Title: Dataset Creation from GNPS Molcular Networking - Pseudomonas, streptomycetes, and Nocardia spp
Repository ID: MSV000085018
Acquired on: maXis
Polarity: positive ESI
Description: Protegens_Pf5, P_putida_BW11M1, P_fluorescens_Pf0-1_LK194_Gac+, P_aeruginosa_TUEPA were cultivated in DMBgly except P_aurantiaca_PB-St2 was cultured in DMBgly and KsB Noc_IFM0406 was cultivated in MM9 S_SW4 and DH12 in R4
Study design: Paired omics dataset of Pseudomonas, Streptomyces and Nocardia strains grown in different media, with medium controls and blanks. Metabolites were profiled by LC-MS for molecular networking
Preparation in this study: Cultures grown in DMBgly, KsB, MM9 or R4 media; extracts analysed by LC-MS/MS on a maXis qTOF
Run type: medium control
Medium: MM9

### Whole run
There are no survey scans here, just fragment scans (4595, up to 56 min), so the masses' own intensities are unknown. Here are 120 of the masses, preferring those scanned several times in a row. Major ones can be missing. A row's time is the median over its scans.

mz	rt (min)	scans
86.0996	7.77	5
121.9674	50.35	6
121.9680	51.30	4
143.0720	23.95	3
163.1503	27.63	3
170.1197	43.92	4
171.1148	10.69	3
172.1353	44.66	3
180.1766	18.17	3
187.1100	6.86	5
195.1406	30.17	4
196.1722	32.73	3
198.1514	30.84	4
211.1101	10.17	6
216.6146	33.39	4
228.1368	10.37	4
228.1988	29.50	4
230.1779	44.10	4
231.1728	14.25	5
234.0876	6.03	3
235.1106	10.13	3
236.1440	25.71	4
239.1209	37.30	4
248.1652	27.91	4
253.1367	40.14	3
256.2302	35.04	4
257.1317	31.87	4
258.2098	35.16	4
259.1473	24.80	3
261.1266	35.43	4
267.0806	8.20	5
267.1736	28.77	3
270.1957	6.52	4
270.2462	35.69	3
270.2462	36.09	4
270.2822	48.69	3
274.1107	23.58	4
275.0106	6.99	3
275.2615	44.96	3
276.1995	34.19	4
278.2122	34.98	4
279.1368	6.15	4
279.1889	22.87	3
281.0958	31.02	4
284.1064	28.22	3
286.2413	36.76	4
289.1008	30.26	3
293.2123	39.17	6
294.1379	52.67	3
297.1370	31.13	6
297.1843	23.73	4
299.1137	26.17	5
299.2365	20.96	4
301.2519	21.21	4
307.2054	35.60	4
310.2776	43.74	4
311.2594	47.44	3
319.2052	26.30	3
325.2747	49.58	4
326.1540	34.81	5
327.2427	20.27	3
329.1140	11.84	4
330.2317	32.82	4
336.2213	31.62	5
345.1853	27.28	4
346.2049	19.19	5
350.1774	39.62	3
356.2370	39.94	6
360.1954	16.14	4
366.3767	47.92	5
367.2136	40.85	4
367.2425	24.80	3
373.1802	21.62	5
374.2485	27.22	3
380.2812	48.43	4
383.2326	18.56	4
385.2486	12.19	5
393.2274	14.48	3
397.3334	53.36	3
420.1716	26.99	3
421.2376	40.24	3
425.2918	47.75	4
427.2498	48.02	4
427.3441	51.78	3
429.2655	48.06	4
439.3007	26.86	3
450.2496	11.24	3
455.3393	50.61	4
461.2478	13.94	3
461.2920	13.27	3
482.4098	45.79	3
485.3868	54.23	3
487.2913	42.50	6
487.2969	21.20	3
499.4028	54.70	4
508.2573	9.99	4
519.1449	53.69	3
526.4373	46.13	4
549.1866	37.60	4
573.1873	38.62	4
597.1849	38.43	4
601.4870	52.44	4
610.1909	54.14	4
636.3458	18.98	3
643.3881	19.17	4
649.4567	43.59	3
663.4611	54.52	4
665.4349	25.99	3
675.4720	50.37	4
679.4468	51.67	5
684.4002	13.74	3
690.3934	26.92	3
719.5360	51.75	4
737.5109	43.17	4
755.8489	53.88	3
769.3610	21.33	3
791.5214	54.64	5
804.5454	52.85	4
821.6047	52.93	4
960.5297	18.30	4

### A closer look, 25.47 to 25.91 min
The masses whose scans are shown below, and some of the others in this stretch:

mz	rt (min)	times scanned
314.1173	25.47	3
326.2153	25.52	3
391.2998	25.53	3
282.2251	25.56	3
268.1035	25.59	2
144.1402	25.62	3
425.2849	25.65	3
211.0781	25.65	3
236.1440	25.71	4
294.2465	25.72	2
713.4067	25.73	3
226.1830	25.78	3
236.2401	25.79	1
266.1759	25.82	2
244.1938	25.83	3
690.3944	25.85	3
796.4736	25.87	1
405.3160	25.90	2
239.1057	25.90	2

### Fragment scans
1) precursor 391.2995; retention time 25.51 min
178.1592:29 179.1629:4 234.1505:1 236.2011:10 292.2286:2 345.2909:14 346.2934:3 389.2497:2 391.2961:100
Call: Neutral losses: CH2O2 to 345.2909. Tentative formulas, best first: C23H39N2O3+, score 0.97. Top candidate: [M+H]+ of C23H38N2O3. Under C23H39N2O3+: assigned product ions: 345.2909 C22H37N2O+, 236.2011 C15H26NO+, 178.1592 C12H20N+. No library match.

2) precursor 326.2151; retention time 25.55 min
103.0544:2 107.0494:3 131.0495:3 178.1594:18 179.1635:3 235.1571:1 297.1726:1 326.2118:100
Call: The ion is C21H28NO2+.
Peak assignments: 103.0544 = C8H7+; 107.0494 = C7H7O+; 131.0495 = C9H7O+; 178.1594 = C12H20N+; 326.2118 = C21H28NO2+ (precursor)

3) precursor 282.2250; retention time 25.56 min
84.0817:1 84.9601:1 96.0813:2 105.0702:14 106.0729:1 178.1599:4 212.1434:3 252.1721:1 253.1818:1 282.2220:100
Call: Tentative formulas, best first: C20H28N+, score 0.89. Top candidate: [M+H]+ of C20H27N. Under C20H28N+: fragments: 212.1434 C15H18N+, 178.1599 C12H20N+, 105.0702 C8H9+, 96.0813 C6H10N+, 84.0817 C5H10N+. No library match.

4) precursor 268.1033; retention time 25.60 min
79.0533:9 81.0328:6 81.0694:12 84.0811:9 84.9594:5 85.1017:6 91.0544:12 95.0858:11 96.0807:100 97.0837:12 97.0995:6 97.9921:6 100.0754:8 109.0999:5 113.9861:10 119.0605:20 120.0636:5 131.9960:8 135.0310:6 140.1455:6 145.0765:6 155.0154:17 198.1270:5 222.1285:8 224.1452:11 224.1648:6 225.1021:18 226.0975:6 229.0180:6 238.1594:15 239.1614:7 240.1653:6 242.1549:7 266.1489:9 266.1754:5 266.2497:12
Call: Small ions: 81.0694 C6H9+. No confident formula. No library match.

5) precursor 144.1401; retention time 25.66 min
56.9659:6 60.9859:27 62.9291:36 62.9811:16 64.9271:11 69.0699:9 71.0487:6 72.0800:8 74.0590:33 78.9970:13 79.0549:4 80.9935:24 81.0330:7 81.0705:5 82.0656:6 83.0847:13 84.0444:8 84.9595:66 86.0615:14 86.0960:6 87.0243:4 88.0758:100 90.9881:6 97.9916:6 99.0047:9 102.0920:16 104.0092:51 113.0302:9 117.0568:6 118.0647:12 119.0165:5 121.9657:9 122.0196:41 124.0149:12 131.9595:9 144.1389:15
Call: Ion C8H18NO+, likely [M+H]+ of C8H17NO; structure open. Much of the strong signal is not assigned to this ion.

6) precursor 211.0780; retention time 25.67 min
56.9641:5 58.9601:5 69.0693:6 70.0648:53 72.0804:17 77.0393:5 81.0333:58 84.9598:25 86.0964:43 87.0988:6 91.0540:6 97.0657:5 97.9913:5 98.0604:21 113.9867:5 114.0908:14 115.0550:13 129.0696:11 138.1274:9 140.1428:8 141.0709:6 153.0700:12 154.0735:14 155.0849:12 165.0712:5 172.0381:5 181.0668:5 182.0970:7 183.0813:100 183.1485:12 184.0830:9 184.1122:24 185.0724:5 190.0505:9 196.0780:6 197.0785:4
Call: Neutral losses: CO to 183.0813. Small ions: 91.0540 C7H7+, 81.0333 C5H5O+, 77.0393 C6H5+, 69.0693 C5H9+. No confident formula. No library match.

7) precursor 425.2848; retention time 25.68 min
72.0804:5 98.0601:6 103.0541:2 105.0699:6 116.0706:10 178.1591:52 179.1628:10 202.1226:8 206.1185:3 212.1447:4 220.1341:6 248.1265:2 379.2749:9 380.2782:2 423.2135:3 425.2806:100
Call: Ion C26H37N2O3+, likely [M+H]+ of C26H36N2O3; structure open.
Peak assignments: 72.0804 = C4H10N+; 98.0601 = C5H8NO+; 103.0541 = C8H7+; 105.0699 = C8H9+; 116.0706 = C5H10NO2+; 178.1591 = C12H20N+; 202.1226 = C13H16NO+; 206.1185 = C12H16NO2+; 220.1341 = C13H18NO2+; 379.2749 = C25H35N2O+ (loss of CH2O2); 425.2806 = C26H37N2O3+ (precursor)

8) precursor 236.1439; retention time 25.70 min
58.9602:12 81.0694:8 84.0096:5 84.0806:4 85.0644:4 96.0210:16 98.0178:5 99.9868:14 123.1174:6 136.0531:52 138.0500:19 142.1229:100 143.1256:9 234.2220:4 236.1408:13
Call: Small ions: 142.1229 C8H16NO+. No confident formula. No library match.

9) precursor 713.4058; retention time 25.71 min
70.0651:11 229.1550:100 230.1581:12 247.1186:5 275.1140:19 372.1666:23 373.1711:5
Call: Tentative composition C35H53N8O8+.
Peak assignments: 70.0651 = C4H8N+; 229.1550 = C11H21N2O3+; 275.1140 = C13H15N4O3+

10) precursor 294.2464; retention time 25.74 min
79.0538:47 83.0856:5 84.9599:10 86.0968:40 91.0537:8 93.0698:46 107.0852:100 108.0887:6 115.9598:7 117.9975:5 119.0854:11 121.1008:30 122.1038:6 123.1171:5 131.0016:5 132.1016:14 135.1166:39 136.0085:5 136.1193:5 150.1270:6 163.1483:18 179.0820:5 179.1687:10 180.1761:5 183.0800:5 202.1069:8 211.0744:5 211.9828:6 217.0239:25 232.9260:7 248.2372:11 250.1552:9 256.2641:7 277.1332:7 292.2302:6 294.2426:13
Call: Ion C18H32NO2+, likely [M+H]+ of C18H31NO2; structure open.
Candidates for C18H31NO2 [M+H]+, with the chance of each: 2-[1-(1-adamantyl)ethylamino]-4-methylpentanoic acid, CC(C)CC(NC(C)C12CC3CC(CC(C3)C1)C2)C(=O)O (0.11); something else (0.89)
Peak assignments: 79.0538 = C6H7+; 83.0856 = C6H11+; 86.0968 = C5H12N+; 91.0537 = C7H7+; 93.0698 = C7H9+; 107.0852 = C8H11+; 119.0854 = C9H11+; 121.1008 = C9H13+; 123.1171 = C9H15+; 132.1016 = C6H14NO2+; 135.1166 = C10H15+; 150.1270 = C10H16N+; 163.1483 = C12H19+; 248.2372 = C17H30N+ (loss of CH2O2); 294.2426 = C18H32NO2+ (precursor)

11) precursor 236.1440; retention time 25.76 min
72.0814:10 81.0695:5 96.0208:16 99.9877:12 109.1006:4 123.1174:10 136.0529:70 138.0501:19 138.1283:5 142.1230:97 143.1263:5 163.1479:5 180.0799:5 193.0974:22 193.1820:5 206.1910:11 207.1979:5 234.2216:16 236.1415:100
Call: Small ions: 142.1230 C8H16NO+, 72.0814 C4H10N+. No confident formula. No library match.

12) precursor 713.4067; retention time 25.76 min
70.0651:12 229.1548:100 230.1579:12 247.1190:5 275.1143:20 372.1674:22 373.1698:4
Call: Tentative composition C35H53N8O8+.
Peak assignments: 70.0651 = C4H8N+; 229.1548 = C11H21N2O3+; 247.1190 = C12H15N4O2+; 275.1143 = C13H15N4O3+; 372.1674 = C18H22N5O4+

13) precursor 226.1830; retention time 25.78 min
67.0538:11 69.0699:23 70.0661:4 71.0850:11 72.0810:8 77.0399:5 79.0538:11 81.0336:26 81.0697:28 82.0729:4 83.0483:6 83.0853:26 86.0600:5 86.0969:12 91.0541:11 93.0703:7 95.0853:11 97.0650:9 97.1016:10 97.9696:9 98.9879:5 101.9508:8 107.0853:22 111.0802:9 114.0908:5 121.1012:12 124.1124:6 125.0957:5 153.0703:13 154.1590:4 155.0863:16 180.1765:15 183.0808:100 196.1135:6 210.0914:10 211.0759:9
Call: Tentative composition C13H24NO2+. This scan alone may not settle the call.
Peak assignments: 67.0538 = C5H7+; 69.0699 = C5H9+; 70.0661 = C4H8N+; 71.0850 = C5H11+; 72.0810 = C4H10N+; 79.0538 = C6H7+; 81.0336 = C5H5O+; 81.0697 = C6H9+; 83.0483 = C5H7O+; 83.0853 = C6H11+; 86.0600 = C4H8NO+; 86.0969 = C5H12N+; 91.0541 = C7H7+; 93.0703 = C7H9+; 95.0853 = C7H11+; 97.0650 = C6H9O+; 97.1016 = C7H13+; 107.0853 = C8H11+; 111.0802 = C7H11O+; 114.0908 = C6H12NO+; 121.1012 = C9H13+; 124.1124 = C8H14N+; 125.0957 = C8H13O+; 154.1590 = C10H20N+ (loss of C3H4O2)

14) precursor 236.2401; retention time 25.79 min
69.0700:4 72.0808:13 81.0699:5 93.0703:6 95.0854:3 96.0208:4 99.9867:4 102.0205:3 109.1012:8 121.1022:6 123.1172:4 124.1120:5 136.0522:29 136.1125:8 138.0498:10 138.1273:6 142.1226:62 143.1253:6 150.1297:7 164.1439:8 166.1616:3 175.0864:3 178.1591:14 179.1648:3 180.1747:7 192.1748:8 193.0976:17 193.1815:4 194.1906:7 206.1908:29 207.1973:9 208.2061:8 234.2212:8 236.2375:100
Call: Neutral losses: C2H4 to 208.2061, C3H6 to 194.1906, C4H8 to 180.1747. No confident formula. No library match.

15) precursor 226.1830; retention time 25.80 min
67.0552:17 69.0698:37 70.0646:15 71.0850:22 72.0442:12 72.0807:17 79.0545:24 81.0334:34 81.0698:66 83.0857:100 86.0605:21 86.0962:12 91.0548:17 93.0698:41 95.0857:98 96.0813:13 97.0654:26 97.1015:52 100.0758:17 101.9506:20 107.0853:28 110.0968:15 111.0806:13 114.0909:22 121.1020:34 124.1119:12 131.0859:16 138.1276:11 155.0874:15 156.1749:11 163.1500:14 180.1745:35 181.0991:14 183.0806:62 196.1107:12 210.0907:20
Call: The ion is C13H24NO2+. This scan alone may not settle the call.
Peak assignments: 67.0552 = C5H7+; 69.0698 = C5H9+; 70.0646 = C4H8N+; 71.0850 = C5H11+; 72.0442 = C3H6NO+; 72.0807 = C4H10N+; 79.0545 = C6H7+; 81.0334 = C5H5O+; 81.0698 = C6H9+; 83.0857 = C6H11+; 86.0605 = C4H8NO+; 86.0962 = C5H12N+; 91.0548 = C7H7+; 93.0698 = C7H9+; 95.0857 = C7H11+; 96.0813 = C6H10N+; 97.0654 = C6H9O+; 97.1015 = C7H13+; 100.0758 = C5H10NO+; 107.0853 = C8H11+; 110.0968 = C7H12N+; 111.0806 = C7H11O+; 114.0909 = C6H12NO+; 121.1020 = C9H13+; 124.1119 = C8H14N+; 131.0859 = C10H11+; 138.1276 = C9H16N+ (loss of C4H8O2); 156.1749 = C10H22N+ (loss of C3H2O2); 180.1745 = C12H22N+ (loss of CH2O2)

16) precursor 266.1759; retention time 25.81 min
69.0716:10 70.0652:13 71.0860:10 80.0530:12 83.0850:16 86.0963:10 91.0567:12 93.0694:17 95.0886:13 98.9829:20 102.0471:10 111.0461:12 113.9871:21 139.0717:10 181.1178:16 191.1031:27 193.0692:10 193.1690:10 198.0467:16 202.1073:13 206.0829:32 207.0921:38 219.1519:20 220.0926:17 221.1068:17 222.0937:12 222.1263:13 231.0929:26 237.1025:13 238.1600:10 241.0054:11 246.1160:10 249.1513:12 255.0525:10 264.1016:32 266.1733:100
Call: The ion is C13H25NNaO3+. This ion alone may not settle the call. Much of the strong signal is not assigned to this ion.

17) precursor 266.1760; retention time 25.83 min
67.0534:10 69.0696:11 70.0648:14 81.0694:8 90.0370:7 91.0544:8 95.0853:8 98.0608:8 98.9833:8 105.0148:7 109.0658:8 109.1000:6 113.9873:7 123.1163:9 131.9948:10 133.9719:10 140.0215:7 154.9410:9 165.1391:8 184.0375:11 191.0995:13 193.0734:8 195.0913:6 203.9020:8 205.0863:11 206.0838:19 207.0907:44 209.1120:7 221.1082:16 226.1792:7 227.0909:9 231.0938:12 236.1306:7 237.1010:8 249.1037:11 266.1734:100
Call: The ion is C13H25NNaO3+. This ion alone may not settle the call.

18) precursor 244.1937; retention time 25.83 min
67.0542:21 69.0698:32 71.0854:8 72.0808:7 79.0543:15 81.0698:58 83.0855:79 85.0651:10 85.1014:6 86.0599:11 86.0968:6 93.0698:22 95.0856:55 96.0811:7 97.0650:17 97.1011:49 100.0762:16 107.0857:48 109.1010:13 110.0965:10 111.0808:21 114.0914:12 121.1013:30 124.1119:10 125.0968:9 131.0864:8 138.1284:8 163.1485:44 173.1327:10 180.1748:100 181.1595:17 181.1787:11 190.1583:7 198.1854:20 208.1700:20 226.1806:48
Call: Ion C13H26NO3+, likely [M+H]+ of C13H25NO3; structure open.
Candidates for C13H25NO3 [M+H]+, with the chance of each: 13-amino-13-oxotridecanoic acid, NC(=O)CCCCCCCCCCCC(=O)O (in silico) (0.14); something else (0.86)
Peak assignments: 67.0542 = C5H7+; 69.0698 = C5H9+; 71.0854 = C5H11+; 72.0808 = C4H10N+; 79.0543 = C6H7+; 81.0698 = C6H9+; 83.0855 = C6H11+; 85.0651 = C5H9O+; 85.1014 = C6H13+; 86.0599 = C4H8NO+; 86.0968 = C5H12N+; 93.0698 = C7H9+; 95.0856 = C7H11+; 96.0811 = C6H10N+; 97.0650 = C6H9O+; 97.1011 = C7H13+; 100.0762 = C5H10NO+; 107.0857 = C8H11+; 109.1010 = C8H13+; 110.0965 = C7H12N+; 111.0808 = C7H11O+; 114.0914 = C6H12NO+; 121.1013 = C9H13+; 124.1119 = C8H14N+; 125.0968 = C8H13O+; 131.0864 = C10H11+; 138.1284 = C9H16N+; 163.1485 = C12H19+; 173.1327 = C13H17+; 180.1748 = C12H22N+ (loss of CH2O2 + H2O); 181.1595 = C12H21O+ (loss of CH5NO2); 190.1583 = C13H20N+ (loss of 3 H2O); 198.1854 = C12H24NO+ (loss of CH2O2); 208.1700 = C13H22NO+ (loss of 2 H2O); 226.1806 = C13H24NO2+ (loss of H2O)

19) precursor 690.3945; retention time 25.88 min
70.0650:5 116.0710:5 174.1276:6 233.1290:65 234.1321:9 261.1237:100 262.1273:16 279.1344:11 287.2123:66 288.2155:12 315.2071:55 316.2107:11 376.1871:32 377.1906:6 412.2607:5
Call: Small ions: 174.1276 C12H16N+, 70.0650 C4H8N+. No confident formula. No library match.

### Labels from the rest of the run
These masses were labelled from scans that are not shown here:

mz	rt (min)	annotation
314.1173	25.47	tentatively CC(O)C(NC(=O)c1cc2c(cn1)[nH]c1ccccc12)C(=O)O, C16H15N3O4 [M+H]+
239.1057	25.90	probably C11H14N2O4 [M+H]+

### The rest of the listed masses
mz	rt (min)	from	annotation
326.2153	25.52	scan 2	C21H28NO2+
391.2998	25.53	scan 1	unknown
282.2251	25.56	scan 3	unknown
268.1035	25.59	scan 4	unknown
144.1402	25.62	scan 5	probably C8H17NO [M+H]+ (the spectrum may be mixed)
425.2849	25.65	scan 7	probably C26H36N2O3 [M+H]+
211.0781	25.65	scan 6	unknown
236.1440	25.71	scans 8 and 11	unknown
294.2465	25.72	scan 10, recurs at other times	probably C18H31NO2 [M+H]+ (perhaps background, or a peak's tail)
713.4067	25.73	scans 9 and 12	tentatively C35H53N8O8+
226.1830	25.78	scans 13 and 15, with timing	probably [M+H-H2O]+ of the molecule that gives 244.1938 (C13H25NO3)
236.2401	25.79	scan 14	unknown
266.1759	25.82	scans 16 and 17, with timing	probably [M+Na]+ of the molecule that gives 244.1938 (C13H25NO3)
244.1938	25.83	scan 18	probably C13H25NO3 [M+H]+
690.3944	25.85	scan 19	unknown
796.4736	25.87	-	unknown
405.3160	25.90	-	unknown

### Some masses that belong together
- At 25.83 min, 3 masses probably come from one molecule, C13H25NO3: 244.1938 [M+H]+, 266.1759 [M+Na]+ and 226.1830 [M+H-H2O]+.